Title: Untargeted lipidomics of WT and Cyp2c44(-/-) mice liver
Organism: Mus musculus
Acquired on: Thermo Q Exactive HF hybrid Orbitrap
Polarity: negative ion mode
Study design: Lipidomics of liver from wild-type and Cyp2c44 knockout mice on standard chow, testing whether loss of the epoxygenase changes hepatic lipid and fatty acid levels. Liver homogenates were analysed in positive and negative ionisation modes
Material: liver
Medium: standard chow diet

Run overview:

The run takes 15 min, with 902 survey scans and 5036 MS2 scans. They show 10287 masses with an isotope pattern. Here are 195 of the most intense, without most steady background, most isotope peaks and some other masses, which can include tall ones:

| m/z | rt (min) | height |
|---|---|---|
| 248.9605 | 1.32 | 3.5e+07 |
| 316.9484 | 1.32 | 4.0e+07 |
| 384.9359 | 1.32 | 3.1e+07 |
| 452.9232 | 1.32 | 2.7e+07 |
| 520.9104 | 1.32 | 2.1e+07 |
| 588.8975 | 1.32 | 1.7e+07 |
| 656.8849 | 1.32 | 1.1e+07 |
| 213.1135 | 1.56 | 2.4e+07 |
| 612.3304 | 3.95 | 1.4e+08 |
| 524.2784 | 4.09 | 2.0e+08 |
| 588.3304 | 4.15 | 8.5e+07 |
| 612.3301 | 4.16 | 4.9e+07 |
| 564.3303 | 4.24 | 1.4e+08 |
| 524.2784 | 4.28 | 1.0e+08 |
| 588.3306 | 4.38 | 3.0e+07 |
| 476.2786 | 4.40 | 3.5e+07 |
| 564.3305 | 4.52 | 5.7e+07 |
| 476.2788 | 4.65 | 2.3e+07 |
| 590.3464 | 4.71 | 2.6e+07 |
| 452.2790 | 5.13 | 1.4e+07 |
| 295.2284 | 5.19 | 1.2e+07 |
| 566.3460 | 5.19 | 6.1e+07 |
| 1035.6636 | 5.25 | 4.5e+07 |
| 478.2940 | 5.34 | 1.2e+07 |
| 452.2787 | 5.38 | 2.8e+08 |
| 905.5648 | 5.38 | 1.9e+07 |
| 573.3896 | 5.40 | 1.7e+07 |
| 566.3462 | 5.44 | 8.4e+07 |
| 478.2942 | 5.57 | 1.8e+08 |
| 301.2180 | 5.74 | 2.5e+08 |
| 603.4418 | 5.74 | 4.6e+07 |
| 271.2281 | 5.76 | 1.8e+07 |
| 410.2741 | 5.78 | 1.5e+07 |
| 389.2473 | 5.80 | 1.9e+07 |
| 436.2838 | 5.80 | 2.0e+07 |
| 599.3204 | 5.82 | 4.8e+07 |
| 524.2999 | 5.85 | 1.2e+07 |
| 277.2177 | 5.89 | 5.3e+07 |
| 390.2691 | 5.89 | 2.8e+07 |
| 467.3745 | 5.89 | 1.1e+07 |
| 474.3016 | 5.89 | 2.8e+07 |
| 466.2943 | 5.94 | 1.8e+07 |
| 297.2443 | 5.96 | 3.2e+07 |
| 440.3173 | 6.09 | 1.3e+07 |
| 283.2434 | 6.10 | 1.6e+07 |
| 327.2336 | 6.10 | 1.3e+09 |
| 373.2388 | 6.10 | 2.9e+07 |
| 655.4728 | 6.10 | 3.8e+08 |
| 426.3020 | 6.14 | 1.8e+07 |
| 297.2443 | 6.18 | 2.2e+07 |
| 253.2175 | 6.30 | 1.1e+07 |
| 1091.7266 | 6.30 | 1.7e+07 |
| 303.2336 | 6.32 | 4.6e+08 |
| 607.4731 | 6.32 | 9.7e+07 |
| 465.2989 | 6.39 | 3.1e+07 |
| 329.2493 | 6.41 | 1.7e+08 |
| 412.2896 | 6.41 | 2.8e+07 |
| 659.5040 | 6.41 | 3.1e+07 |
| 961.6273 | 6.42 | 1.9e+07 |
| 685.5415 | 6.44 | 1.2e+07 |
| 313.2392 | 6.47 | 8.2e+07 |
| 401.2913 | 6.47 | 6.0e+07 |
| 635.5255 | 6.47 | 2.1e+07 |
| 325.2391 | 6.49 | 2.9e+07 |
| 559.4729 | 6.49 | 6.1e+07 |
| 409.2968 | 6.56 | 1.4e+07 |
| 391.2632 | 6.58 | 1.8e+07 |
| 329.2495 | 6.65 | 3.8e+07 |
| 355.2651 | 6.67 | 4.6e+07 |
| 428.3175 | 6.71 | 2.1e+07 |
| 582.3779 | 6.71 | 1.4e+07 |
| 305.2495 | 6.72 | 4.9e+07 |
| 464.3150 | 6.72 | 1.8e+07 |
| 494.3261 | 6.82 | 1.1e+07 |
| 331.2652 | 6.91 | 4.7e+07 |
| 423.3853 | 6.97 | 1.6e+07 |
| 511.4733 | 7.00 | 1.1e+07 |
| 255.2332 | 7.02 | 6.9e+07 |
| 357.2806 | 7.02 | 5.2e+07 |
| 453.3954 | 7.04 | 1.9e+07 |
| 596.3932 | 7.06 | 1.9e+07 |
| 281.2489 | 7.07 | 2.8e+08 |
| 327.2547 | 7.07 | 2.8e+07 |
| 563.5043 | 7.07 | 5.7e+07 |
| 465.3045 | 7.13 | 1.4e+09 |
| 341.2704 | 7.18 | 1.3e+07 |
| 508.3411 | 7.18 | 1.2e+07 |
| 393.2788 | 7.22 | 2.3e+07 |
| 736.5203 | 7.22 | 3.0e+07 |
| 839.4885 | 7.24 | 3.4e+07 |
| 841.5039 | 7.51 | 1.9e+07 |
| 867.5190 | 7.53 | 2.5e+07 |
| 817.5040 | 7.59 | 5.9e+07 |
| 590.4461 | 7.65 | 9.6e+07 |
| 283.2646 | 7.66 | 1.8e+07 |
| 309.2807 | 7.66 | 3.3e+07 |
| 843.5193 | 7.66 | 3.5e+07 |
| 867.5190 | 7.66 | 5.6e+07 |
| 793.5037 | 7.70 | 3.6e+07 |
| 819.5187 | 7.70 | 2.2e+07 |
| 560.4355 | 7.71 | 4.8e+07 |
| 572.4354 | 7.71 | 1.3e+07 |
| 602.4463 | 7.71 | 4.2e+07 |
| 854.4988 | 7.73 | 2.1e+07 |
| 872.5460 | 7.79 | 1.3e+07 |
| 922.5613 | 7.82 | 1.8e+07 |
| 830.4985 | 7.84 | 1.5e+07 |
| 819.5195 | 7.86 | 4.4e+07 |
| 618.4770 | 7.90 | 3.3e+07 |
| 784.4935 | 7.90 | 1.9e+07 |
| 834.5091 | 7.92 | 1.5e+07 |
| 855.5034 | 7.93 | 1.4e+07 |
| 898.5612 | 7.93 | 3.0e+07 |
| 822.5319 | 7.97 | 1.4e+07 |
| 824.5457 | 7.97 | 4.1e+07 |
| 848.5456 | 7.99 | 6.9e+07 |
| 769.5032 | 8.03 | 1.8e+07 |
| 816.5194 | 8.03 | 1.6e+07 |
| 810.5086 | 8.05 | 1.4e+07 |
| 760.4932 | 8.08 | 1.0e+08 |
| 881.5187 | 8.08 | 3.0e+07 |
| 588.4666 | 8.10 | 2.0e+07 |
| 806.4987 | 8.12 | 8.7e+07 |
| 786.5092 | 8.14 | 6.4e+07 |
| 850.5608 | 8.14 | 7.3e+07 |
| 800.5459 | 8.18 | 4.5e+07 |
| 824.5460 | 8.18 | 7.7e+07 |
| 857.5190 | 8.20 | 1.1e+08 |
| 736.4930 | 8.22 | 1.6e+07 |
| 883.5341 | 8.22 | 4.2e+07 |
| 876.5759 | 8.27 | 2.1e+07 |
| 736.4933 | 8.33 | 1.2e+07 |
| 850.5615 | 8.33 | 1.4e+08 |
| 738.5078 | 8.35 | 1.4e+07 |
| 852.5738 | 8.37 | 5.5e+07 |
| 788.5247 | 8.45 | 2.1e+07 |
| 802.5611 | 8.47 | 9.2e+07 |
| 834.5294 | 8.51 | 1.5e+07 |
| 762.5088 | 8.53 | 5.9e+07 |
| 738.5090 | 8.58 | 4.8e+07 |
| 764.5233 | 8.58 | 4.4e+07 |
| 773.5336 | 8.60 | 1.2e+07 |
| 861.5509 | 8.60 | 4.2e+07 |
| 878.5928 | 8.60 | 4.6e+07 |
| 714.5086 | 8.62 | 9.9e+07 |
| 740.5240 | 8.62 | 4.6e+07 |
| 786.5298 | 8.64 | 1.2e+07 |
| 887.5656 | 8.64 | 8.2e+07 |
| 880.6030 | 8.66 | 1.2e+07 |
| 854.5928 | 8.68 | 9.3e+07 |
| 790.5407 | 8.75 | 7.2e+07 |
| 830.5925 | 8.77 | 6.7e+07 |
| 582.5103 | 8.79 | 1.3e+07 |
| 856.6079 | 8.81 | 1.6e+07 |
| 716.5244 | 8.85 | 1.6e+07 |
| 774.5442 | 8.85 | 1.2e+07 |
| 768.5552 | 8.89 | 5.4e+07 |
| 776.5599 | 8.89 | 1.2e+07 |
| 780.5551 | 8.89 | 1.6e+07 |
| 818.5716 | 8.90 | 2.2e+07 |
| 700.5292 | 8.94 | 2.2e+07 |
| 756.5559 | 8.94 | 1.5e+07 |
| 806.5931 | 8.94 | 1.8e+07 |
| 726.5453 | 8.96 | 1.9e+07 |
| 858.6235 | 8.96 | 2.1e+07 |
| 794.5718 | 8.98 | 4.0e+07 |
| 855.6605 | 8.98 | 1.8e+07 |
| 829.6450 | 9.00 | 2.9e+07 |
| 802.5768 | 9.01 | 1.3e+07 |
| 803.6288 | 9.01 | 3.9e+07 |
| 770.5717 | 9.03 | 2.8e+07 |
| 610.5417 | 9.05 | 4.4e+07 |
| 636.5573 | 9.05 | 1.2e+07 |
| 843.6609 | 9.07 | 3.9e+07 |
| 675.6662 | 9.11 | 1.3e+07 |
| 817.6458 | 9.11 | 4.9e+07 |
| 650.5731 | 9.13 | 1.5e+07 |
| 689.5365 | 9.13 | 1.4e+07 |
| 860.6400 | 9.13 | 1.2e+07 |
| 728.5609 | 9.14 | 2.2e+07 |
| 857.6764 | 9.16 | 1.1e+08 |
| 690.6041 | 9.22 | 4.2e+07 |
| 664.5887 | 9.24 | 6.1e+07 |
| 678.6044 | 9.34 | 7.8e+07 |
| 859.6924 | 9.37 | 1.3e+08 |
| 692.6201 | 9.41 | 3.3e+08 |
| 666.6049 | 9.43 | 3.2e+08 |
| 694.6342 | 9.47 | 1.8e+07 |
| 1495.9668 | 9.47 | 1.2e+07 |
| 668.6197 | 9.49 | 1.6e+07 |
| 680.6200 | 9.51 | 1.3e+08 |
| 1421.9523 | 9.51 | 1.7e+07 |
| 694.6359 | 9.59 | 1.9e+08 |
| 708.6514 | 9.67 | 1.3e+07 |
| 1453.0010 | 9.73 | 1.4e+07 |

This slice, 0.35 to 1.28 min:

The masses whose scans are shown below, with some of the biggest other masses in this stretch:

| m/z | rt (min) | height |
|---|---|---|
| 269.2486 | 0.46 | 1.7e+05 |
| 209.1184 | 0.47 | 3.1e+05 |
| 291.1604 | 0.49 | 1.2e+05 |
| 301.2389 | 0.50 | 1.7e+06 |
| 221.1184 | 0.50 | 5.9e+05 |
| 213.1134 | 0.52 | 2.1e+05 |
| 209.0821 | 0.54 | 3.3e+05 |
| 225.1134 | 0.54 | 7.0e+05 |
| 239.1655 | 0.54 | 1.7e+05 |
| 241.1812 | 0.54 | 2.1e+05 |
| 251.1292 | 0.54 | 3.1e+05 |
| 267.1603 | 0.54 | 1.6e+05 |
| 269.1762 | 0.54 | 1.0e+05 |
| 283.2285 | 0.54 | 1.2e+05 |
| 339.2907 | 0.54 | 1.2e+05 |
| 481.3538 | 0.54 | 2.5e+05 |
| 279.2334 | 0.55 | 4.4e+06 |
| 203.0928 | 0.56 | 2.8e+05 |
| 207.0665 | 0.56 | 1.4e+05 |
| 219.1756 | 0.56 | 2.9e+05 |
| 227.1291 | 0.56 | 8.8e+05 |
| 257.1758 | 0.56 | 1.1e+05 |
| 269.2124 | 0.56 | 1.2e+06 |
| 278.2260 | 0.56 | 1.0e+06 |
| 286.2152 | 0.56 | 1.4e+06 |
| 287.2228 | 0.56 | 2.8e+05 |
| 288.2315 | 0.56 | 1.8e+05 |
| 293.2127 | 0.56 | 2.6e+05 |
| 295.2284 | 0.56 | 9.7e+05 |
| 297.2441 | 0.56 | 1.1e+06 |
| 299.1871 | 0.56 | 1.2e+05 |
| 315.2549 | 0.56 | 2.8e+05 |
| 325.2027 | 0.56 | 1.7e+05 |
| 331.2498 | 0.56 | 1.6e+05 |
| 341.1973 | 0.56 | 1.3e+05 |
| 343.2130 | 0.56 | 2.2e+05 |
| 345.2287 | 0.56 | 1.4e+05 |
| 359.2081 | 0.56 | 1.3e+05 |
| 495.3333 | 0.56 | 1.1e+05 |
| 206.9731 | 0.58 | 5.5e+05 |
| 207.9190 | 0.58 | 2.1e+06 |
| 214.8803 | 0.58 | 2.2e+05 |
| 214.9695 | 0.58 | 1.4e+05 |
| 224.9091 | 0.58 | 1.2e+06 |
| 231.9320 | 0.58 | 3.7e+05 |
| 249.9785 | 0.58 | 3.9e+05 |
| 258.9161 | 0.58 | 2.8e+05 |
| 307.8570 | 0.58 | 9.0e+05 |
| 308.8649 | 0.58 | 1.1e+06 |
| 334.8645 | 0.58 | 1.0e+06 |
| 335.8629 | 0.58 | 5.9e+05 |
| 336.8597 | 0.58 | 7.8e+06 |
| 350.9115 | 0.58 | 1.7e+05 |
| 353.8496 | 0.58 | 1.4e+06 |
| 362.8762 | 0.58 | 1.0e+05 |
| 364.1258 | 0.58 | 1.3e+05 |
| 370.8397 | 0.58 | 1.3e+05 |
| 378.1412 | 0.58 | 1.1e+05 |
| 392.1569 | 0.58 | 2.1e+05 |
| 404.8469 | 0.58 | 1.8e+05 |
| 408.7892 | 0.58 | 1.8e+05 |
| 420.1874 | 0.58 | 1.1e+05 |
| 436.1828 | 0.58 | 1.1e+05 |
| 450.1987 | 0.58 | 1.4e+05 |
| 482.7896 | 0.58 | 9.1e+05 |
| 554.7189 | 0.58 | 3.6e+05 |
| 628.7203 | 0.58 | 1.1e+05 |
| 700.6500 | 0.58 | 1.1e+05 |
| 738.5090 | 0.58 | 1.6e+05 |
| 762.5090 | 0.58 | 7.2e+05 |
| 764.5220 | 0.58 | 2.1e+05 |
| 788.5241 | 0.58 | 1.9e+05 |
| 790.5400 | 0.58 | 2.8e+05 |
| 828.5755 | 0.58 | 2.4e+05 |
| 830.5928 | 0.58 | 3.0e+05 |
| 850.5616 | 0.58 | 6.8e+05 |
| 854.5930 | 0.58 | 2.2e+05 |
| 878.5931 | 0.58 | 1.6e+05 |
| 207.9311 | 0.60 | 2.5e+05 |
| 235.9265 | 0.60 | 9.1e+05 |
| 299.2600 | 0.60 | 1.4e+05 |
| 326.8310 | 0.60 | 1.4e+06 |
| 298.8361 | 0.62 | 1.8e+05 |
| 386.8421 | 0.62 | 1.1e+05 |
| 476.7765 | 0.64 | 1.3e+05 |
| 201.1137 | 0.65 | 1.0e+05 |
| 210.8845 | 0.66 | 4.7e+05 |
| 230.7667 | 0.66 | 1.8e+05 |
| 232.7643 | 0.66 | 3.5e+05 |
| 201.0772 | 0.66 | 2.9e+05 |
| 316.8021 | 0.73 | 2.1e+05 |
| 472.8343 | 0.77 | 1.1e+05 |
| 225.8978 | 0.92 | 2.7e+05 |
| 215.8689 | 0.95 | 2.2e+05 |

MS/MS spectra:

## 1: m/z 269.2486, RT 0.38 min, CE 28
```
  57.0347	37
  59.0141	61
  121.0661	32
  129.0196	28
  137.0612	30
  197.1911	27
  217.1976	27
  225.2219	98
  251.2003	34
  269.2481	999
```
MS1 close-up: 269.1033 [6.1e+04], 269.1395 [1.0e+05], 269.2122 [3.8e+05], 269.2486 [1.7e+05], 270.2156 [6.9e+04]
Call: Ion formula probably C17H33O2-. The spectrum may be mixed.
Chance of each structure for C17H34O2 [M-H]-:
- 0.09 2,6-dimethyl-pentadecanoic acid, CCCCCCCCCC(C)CCCC(C)C(=O)O
- 0.06 Pentadecyl acetate, CCCCCCCCCCCCCCCOC(C)=O
- 0.85 none of these
Assigned peaks:
- 57.0347 C3H5O-
- 59.0141 C2H3O2-
- 197.1911 C13H25O- loss of C4H8O
- 225.2219 C15H29O- loss of C2H4O
- 269.2481 precursor

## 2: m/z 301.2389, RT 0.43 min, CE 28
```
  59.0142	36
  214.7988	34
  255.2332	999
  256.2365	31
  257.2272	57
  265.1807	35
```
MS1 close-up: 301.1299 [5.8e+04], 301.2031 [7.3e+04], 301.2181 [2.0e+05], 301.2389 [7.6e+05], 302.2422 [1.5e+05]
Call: Ion formula C17H33O4-; adduct and structure open. A better scan would help confirm this.
Assigned peaks:
- 255.2332 C16H31O2- loss of CH2O2

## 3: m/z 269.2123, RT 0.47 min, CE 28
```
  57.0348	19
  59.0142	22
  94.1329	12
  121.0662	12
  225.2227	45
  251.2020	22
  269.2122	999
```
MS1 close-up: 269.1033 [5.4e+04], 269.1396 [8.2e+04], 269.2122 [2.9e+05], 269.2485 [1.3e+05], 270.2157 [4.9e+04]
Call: Ion C16H29O3-, likely [M-H]- of C16H30O3; structure open. Class: Fatty Acyls.
Chance of each structure for C16H30O3 [M-H]-:
- 0.17 16-oxohexadecanoic acid, O=CCCCCCCCCCCCCCCC(=O)O
- 0.07 15-oxo-hexadecanoic acid, CC(=O)CCCCCCCCCCCCCC(=O)O
- 0.06 14-oxohexadecanoic acid, CCC(=O)CCCCCCCCCCCCC(=O)O
- 0.05 11-Oxohexadecanoic acid, CCCCCC(=O)CCCCCCCCCC(=O)O
- 0.03 4-keto palmitic acid, CCCCCCCCCCCCC(=O)CCC(=O)O
- 0.62 none of these
Assigned peaks:
- 57.0348 C3H5O-
- 59.0142 C2H3O2-
- 121.0662 C8H9O-
- 225.2227 C15H29O- loss of CO2
- 251.2020 C16H27O2- loss of H2O
- 269.2122 precursor

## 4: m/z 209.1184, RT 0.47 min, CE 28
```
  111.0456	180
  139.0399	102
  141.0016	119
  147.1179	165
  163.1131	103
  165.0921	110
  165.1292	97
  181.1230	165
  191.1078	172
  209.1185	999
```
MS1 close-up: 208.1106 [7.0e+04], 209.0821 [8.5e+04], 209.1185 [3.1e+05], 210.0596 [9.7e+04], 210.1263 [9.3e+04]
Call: Ion formula C12H17O3-; adduct and structure open.
Assigned peaks:
- 111.0456 C6H7O2- loss of C6H10O
- 139.0399 C7H7O3- loss of C5H10
- 147.1179 C11H15- loss of CH2O3
- 163.1131 C11H15O- loss of CH2O2
- 165.0921 C10H13O2- loss of C2H4O
- 165.1292 C11H17O- loss of CO2
- 181.1230 C11H17O2- loss of CO
- 191.1078 C12H15O2- loss of H2O
- 209.1185 precursor

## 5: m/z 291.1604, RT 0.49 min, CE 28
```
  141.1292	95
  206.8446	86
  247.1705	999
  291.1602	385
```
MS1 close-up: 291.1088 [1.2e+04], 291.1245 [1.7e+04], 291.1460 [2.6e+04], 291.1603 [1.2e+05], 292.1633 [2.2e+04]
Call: Ion formula C17H23O4-; adduct and structure open.
Assigned peaks:
- 141.1292 C9H17O- loss of C8H6O3
- 247.1705 C16H23O2- loss of CO2
- 291.1602 precursor

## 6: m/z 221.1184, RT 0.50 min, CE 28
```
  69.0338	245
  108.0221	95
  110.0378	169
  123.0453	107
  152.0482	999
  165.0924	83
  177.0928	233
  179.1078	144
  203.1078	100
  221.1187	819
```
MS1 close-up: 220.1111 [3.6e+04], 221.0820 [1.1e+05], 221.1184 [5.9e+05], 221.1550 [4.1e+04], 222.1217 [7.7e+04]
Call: Ion formula C13H17O3-; adduct and structure open.
Assigned peaks:
- 69.0338 C4H5O- loss of C9H12O2
- 110.0378 C6H6O2-•
- 123.0453 C7H7O2- loss of C6H10O
- 152.0482 C8H8O3-•
- 165.0924 C10H13O2- loss of C3H4O
- 177.0928 C11H13O2- loss of C2H4O
- 179.1078 C11H15O2- loss of C2H2O
- 203.1078 C13H15O2- loss of H2O
- 221.1187 precursor

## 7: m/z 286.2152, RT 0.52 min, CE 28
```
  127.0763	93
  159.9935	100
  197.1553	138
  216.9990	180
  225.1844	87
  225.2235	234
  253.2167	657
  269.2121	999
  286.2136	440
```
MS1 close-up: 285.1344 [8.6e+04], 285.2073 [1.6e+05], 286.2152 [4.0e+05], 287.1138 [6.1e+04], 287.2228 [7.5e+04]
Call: Likely magnesium adduct ion: MgC18H30O-.

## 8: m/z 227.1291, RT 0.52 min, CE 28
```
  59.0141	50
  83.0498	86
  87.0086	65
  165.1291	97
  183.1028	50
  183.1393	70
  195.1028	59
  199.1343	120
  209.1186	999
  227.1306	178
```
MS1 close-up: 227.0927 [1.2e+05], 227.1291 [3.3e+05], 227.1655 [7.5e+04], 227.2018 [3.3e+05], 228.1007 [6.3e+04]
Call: Ion C12H19O4-, likely [M-H]- of C12H20O4; structure open. The spectrum may be mixed.
Assigned peaks:
- 59.0141 C2H3O2- loss of C10H16O2
- 83.0498 C5H7O- loss of C7H12O3
- 87.0086 C3H3O3- loss of C9H16O
- 165.1291 C11H17O- loss of CH2O3
- 183.1028 C10H15O3- loss of C2H4O
- 183.1393 C11H19O2- loss of CO2
- 195.1028 C11H15O3- loss of CH4O
- 199.1343 C11H19O3- loss of CO
- 209.1186 C12H17O3- loss of H2O
- 227.1306 precursor

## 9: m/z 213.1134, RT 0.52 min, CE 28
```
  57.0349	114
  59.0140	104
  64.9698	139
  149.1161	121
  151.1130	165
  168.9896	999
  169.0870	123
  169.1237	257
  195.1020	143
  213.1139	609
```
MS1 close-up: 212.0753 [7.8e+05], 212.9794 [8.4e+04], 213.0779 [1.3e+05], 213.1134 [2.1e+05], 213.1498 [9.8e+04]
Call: Ion formula C11H17O4-; adduct and structure open. The spectrum may be mixed.

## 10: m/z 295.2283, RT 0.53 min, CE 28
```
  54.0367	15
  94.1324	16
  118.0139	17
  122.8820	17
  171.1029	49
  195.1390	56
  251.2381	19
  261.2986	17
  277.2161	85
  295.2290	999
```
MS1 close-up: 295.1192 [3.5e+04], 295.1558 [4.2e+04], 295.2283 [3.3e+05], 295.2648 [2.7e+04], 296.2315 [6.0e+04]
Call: Ion formula C18H31O3-; adduct and structure open. A better scan would help confirm this.

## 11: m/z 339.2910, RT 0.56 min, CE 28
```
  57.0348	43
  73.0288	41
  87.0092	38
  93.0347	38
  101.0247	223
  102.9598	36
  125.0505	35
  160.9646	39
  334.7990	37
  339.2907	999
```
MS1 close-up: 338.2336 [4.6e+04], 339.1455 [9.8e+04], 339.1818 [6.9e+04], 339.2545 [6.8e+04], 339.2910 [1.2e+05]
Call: Ion formula C21H39O3-; adduct and structure open.
Chance of each structure for C21H40O3 [M-H]-:
- 0.11 heptadecan-9-yl 4-oxobutanoate, CCCCCCCCC(CCCCCCCC)OC(=O)CCC=O
- 0.03 (2-heptadec-8-enyl-1,3-dioxolan-4-yl)methanol, CCCCCCCCC=CCCCCCCCC1OCC(CO)O1
- 0.86 none of these
Assigned peaks:
- 57.0348 C3H5O-
- 73.0288 C3H5O2-
- 87.0092 C3H3O3-
- 93.0347 C6H5O-
- 101.0247 C4H5O3-
- 339.2907 precursor

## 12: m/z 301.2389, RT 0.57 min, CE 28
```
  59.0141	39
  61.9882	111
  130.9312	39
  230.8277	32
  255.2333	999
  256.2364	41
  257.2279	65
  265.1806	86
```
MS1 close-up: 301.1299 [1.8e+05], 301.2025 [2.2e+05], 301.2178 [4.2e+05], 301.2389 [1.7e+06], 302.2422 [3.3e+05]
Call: Ion formula C17H33O4-; adduct and structure open. A better scan would help confirm this.
Assigned peaks:
- 255.2333 C16H31O2- loss of CH2O2

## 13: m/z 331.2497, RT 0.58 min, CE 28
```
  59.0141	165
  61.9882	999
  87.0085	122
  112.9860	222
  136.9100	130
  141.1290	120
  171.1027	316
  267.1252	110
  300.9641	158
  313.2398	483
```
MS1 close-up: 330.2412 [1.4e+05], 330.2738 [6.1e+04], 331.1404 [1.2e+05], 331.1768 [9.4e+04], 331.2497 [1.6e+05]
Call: Ion formula C18H35O5-; adduct and structure open. The spectrum may be mixed.

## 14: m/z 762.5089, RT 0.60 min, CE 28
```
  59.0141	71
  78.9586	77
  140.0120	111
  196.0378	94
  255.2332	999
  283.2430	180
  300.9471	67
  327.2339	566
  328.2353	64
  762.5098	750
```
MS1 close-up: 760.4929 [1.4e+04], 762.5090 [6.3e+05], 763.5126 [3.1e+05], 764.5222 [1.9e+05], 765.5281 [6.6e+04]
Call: PE 16:0_22:6, C43H74NO8P, [M-H]-; phosphatidylethanolamine by its class-specific fragments.
Assigned peaks:
- 59.0141 C2H3O2-
- 78.9586 O3P-
- 140.0120 C2H7NO4P-
- 196.0378 C5H11NO5P-
- 255.2332 C16H31O2-
- 283.2430 C21H31-
- 327.2339 C22H31O2-
- 762.5098 precursor

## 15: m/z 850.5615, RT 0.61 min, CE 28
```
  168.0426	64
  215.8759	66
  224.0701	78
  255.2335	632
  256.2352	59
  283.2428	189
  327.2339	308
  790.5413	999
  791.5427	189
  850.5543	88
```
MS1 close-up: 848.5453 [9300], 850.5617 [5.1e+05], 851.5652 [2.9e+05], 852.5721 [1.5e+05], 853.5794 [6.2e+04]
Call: The fragments point to phosphatidylcholine: PC 16:0_22:6, C46H80NO8P, [M+HCOO]-. Chain lengths come from the fragments; sn-positions and double-bond positions are open.
Assigned peaks:
- 168.0426 C4H11NO4P-
- 224.0701 C7H15NO5P-
- 255.2335 C16H31O2-
- 283.2428 C21H31-
- 327.2339 C22H31O2-
- 790.5413 C45H77NO8P- loss of C2H4O2
- 850.5543 precursor

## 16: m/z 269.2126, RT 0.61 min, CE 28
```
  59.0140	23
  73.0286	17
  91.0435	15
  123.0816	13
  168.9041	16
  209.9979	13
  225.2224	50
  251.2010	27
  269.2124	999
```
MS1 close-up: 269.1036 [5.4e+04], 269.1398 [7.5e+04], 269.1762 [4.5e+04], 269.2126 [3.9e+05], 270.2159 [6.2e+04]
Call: Ion C16H29O3-, likely [M-H]- of C16H30O3; structure open.
Chance of each structure for C16H30O3 [M-H]-:
- 0.19 16-oxohexadecanoic acid, O=CCCCCCCCCCCCCCCC(=O)O
- 0.06 9-Oxohexadecanoic acid, CCCCCCCC(=O)CCCCCCCC(=O)O
- 0.04 14-oxohexadecanoic acid, CCC(=O)CCCCCCCCCCCCC(=O)O
- 0.04 11-Oxohexadecanoic acid, CCCCCC(=O)CCCCCCCCCC(=O)O
- 0.67 none of these
Assigned peaks:
- 59.0140 C2H3O2-
- 123.0816 C8H11O- loss of C8H18O2
- 225.2224 C15H29O- loss of CO2
- 251.2010 C16H27O2- loss of H2O
- 269.2124 precursor

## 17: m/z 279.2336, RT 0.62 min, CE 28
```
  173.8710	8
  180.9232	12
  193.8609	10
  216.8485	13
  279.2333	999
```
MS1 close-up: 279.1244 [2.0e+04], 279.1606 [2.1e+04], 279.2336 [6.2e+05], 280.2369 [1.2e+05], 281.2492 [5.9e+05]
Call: Ion formula probably C18H31O2-. Possibly formed in the source.

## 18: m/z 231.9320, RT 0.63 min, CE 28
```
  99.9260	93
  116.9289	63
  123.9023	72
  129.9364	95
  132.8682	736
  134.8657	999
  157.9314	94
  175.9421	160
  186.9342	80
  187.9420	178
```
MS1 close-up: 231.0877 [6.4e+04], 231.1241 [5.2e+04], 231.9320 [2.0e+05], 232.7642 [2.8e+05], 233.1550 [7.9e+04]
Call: Reads as inorganic or metal-containing ion.

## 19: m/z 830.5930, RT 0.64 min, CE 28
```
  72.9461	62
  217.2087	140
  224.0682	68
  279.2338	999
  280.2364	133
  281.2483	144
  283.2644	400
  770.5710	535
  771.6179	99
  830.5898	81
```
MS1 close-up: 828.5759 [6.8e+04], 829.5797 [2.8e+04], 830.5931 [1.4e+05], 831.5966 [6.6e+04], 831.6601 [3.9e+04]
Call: Lipid: PC 36:2 (C44H84NO8P, [M+HCOO]-).
Assigned peaks:
- 279.2338 C18H31O2-
- 281.2483 C18H33O2-
- 283.2644 C18H35O2-
- 770.5710 C43H81NO8P- loss of C2H4O2
- 830.5898 precursor

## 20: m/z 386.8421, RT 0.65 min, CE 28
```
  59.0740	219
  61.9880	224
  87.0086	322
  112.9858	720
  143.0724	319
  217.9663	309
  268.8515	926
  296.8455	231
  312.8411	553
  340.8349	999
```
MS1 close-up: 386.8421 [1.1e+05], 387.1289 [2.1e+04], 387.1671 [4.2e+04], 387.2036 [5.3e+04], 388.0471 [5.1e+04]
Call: Reads as inorganic or metal-containing ion. The spectrum may be mixed.

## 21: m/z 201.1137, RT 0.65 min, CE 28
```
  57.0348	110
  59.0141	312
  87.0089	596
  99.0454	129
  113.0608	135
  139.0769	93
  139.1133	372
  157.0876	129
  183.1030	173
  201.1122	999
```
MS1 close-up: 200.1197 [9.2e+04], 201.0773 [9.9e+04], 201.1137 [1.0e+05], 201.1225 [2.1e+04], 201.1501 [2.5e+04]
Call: Ion formula C10H17O4-; adduct and structure open.
Assigned peaks:
- 57.0348 C3H5O- loss of C7H12O3
- 59.0141 C2H3O2- loss of C8H14O2
- 87.0089 C3H3O3- loss of C7H14O
- 99.0454 C5H7O2- loss of C5H10O2
- 113.0608 C6H9O2- loss of C4H8O2
- 139.0769 C8H11O2- loss of C2H6O2
- 139.1133 C9H15O- loss of CH2O3
- 157.0876 C8H13O3- loss of C2H4O
- 183.1030 C10H15O3- loss of H2O
- 201.1122 precursor

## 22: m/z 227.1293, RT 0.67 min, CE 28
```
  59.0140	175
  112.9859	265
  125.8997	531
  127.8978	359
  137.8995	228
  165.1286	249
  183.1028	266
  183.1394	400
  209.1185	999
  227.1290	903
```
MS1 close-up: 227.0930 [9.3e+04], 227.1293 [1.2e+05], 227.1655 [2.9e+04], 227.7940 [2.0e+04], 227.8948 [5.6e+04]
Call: Ion C12H19O4-, likely [M-H]- of C12H20O4; structure open. The spectrum may be mixed.
Assigned peaks:
- 59.0140 C2H3O2- loss of C10H16O2
- 165.1286 C11H17O- loss of CH2O3
- 183.1028 C10H15O3- loss of C2H4O
- 183.1394 C11H19O2- loss of CO2
- 209.1185 C12H17O3- loss of H2O
- 227.1290 precursor

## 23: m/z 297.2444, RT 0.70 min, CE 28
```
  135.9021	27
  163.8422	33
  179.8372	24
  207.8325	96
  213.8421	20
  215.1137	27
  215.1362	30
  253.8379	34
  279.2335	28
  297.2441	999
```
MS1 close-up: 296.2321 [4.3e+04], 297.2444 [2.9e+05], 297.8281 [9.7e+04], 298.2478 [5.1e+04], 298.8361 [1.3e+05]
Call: Ion formula probably C18H33O3-.

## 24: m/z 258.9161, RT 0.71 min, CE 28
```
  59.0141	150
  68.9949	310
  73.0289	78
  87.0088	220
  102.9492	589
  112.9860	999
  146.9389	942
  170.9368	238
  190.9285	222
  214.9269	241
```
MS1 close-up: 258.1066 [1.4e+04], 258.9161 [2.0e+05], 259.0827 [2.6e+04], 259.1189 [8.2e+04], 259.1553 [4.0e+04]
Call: Reads as inorganic or metal-containing ion.

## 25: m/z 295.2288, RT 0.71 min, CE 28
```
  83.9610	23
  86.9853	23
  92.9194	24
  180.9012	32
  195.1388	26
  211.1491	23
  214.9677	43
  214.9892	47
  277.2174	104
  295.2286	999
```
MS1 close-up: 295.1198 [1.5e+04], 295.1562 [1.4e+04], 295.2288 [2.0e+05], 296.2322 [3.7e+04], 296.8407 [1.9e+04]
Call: Ion formula C18H31O3-; adduct and structure open.

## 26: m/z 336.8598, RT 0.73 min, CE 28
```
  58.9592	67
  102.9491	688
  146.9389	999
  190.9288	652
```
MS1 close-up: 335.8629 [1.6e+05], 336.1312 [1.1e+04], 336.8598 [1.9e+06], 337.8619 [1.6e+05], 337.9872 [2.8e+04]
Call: Reads as inorganic or metal-containing ion.

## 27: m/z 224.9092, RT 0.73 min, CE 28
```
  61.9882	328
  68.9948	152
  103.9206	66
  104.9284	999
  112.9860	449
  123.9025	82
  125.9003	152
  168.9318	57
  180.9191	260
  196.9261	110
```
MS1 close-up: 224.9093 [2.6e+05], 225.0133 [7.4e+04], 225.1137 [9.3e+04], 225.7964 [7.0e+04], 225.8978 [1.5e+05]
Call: Reads as inorganic or metal-containing ion. The spectrum may be mixed.

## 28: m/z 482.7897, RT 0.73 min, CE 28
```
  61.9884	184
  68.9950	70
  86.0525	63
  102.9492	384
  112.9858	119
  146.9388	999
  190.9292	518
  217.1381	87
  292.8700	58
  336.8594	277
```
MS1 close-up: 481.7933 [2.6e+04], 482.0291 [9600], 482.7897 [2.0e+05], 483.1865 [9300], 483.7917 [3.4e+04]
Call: Reads as inorganic or metal-containing ion.

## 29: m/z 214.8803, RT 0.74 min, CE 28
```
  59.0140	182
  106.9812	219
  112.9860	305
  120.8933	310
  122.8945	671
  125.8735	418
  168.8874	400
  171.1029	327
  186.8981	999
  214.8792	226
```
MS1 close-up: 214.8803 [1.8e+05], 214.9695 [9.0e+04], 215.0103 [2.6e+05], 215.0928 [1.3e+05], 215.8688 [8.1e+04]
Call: Reads as inorganic or metal-containing ion. A better scan would help confirm this. The spectrum may be mixed.

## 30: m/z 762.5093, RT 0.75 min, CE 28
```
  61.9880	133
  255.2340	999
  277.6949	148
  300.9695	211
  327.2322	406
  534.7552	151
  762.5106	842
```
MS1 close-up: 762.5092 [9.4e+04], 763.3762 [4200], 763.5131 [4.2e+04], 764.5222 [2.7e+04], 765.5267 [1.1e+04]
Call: Ion formula probably C43H73NO8P-. Class: Glycerophospholipids.
Assigned peaks:
- 255.2340 C16H31O2-
- 762.5106 precursor

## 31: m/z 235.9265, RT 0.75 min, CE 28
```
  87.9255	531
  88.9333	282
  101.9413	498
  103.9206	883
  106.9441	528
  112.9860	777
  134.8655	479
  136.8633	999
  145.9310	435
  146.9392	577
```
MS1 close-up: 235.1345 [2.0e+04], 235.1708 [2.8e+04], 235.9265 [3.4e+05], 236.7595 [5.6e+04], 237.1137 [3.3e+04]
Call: Reads as inorganic or metal-containing ion.

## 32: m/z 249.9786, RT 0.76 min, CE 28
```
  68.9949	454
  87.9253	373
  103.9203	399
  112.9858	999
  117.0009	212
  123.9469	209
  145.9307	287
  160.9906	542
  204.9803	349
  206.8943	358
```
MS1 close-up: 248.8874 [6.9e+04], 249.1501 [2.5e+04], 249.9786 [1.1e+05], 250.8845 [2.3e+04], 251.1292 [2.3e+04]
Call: Reads as inorganic or metal-containing ion.

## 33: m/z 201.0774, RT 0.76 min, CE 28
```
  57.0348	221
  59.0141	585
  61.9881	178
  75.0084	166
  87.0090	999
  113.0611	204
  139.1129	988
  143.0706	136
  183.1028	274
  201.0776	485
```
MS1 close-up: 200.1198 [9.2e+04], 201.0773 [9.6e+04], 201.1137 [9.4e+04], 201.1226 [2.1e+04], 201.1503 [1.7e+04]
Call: Ion formula C9H13O5-; adduct and structure open. A better scan would help confirm this. The spectrum may be mixed.
Assigned peaks:
- 57.0348 C3H5O- loss of C6H8O4
- 59.0141 C2H3O2- loss of C7H10O3
- 75.0084 C2H3O3- loss of C7H10O2
- 87.0090 C3H3O3- loss of C6H10O2
- 113.0611 C6H9O2- loss of C3H4O3
- 143.0706 C7H11O3- loss of C2H2O2
- 201.0776 precursor

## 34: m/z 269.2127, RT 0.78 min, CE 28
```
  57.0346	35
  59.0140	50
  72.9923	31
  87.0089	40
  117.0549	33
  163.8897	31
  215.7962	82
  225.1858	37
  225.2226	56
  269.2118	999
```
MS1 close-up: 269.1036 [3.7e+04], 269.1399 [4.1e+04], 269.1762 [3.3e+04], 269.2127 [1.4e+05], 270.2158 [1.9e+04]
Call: Ion formula probably C16H29O3-.
Chance of each structure for C16H30O3 [M-H]-:
- 0.12 3-oxopalmitic acid, CCCCCCCCCCCCCC(=O)CC(=O)O
- 0.88 none of these
Assigned peaks:
- 57.0346 C3H5O-
- 59.0140 C2H3O2-
- 72.9923 C2HO3- loss of C14H28
- 87.0089 C3H3O3- loss of C13H26
- 225.1858 C14H25O2- loss of C2H4O
- 225.2226 C15H29O- loss of CO2
- 269.2118 precursor

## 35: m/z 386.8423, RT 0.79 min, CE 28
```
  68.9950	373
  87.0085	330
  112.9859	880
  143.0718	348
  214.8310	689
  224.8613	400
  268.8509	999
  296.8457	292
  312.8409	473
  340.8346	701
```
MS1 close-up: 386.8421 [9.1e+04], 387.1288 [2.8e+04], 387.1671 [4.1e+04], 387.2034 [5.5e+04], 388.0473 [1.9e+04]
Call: Reads as inorganic or metal-containing ion. The spectrum may be mixed.

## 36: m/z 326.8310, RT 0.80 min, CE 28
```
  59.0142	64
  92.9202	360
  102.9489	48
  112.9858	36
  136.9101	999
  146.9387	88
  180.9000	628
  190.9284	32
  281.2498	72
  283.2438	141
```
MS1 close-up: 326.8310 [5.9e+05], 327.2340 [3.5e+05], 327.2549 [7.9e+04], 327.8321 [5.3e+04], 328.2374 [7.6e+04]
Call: Reads as inorganic or metal-containing ion. The spectrum may be mixed.

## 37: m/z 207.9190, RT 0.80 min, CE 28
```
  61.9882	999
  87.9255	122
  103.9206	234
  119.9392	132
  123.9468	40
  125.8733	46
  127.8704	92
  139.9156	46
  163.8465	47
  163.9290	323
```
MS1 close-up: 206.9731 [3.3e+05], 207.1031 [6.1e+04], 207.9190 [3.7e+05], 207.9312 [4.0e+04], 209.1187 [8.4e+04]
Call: Reads as inorganic or metal-containing ion.

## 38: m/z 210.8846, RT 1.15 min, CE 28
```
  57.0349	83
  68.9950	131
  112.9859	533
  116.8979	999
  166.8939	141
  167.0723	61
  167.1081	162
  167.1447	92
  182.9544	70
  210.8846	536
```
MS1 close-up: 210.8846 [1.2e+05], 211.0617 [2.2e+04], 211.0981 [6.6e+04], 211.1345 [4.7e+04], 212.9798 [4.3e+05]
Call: Reads as inorganic or metal-containing ion. The spectrum may be mixed.

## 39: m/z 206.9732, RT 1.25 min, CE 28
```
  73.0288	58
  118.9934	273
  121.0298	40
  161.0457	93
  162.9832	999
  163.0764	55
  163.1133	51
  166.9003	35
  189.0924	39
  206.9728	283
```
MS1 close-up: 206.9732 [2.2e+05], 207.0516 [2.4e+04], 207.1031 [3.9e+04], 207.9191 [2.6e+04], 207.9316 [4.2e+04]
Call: Reads as inorganic or metal-containing ion. A better scan would help confirm this.

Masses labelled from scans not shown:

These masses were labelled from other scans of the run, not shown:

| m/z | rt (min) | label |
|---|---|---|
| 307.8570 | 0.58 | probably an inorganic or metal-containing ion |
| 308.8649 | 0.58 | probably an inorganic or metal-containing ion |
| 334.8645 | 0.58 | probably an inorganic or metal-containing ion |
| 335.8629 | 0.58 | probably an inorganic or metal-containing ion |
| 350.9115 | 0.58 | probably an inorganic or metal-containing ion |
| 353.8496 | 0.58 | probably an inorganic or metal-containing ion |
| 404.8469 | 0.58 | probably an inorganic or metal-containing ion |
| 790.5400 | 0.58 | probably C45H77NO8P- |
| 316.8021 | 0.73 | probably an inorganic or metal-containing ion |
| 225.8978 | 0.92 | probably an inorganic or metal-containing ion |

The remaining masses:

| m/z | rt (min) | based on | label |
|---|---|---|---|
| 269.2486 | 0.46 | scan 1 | tentatively C17H33O2- (the spectrum may be mixed) |
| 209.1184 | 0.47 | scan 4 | C12H17O3- |
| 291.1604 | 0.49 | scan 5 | C17H23O4- |
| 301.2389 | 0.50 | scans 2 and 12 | probably C17H33O4- |
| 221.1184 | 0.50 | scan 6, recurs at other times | C13H17O3- (perhaps background, or a peak's tail) |
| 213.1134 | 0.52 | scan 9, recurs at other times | probably C11H17O4- (the spectrum may be mixed) (perhaps background, or a peak's tail) |
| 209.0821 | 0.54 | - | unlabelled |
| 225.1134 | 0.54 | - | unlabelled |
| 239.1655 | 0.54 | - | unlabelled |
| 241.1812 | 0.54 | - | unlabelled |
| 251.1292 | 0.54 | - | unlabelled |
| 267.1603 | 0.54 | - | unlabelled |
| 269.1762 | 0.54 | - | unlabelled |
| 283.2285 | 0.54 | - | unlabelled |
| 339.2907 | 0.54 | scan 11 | C21H39O3- |
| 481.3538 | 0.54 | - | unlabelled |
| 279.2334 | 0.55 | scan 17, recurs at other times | tentatively C18H31O2- (perhaps background, or a peak's tail) |
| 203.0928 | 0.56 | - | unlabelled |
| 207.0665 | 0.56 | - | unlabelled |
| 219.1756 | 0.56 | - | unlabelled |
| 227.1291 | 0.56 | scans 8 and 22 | probably C12H20O4 [M-H]- (the spectrum may be mixed) |
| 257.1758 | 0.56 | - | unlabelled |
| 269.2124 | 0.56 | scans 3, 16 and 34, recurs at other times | probably C16H30O3 [M-H]- (perhaps background, or a peak's tail) |
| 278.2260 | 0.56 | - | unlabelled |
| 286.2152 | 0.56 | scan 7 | probably a magnesium adduct ion |
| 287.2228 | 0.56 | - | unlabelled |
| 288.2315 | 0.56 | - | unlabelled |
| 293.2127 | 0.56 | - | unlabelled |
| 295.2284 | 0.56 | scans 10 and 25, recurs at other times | probably C18H31O3- (perhaps background, or a peak's tail) |
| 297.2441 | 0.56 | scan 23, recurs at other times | tentatively C18H33O3- (perhaps background, or a peak's tail) |
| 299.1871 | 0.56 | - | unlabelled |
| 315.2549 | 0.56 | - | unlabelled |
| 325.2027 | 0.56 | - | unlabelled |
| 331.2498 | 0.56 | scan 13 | probably C18H35O5- (the spectrum may be mixed) |
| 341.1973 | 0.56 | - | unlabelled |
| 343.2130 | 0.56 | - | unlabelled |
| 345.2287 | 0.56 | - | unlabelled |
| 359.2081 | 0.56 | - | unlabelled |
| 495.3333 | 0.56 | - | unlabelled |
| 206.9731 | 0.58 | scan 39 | probably an inorganic or metal-containing ion |
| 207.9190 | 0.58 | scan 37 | probably an inorganic or metal-containing ion |
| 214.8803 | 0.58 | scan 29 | probably an inorganic or metal-containing ion |
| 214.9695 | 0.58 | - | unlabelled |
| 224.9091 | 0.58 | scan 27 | probably an inorganic or metal-containing ion |
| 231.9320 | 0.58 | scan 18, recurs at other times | probably an inorganic or metal-containing ion (perhaps background, or a peak's tail) |
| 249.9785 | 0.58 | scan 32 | probably an inorganic or metal-containing ion |
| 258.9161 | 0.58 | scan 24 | probably an inorganic or metal-containing ion |
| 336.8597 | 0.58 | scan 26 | probably an inorganic or metal-containing ion |
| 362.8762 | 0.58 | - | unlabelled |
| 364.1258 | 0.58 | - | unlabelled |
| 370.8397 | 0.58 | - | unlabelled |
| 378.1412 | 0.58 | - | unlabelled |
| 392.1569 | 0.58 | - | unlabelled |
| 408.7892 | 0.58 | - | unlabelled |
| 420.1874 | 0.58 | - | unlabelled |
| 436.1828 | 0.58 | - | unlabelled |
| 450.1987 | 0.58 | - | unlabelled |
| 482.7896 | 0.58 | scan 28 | probably an inorganic or metal-containing ion |
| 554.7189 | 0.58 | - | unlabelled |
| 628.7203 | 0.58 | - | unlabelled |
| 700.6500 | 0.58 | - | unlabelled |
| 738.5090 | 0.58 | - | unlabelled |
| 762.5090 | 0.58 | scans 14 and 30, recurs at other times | PE 16:0_22:6, C43H74NO8P [M-H]- (perhaps background, or a peak's tail) |
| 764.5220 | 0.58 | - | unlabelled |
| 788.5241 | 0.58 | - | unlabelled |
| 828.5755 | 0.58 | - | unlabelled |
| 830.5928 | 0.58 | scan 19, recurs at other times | PC 36:2, C44H84NO8P [M+HCOO]- (perhaps background, or a peak's tail) |
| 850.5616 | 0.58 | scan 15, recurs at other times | PC 16:0_22:6, C46H80NO8P [M+HCOO]- (perhaps background, or a peak's tail) |
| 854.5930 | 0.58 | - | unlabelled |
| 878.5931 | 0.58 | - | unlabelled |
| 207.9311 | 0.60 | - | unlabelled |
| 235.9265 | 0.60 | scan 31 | probably an inorganic or metal-containing ion |
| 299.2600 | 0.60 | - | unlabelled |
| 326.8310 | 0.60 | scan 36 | probably an inorganic or metal-containing ion |
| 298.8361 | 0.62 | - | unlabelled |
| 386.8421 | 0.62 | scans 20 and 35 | probably an inorganic or metal-containing ion |
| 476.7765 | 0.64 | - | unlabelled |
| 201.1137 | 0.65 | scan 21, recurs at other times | C10H17O4- (perhaps background, or a peak's tail) |
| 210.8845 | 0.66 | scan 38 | probably an inorganic or metal-containing ion |
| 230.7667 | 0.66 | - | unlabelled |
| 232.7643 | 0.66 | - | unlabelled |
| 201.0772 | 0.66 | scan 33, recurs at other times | probably C9H13O5- (the spectrum may be mixed) (perhaps background, or a peak's tail) |
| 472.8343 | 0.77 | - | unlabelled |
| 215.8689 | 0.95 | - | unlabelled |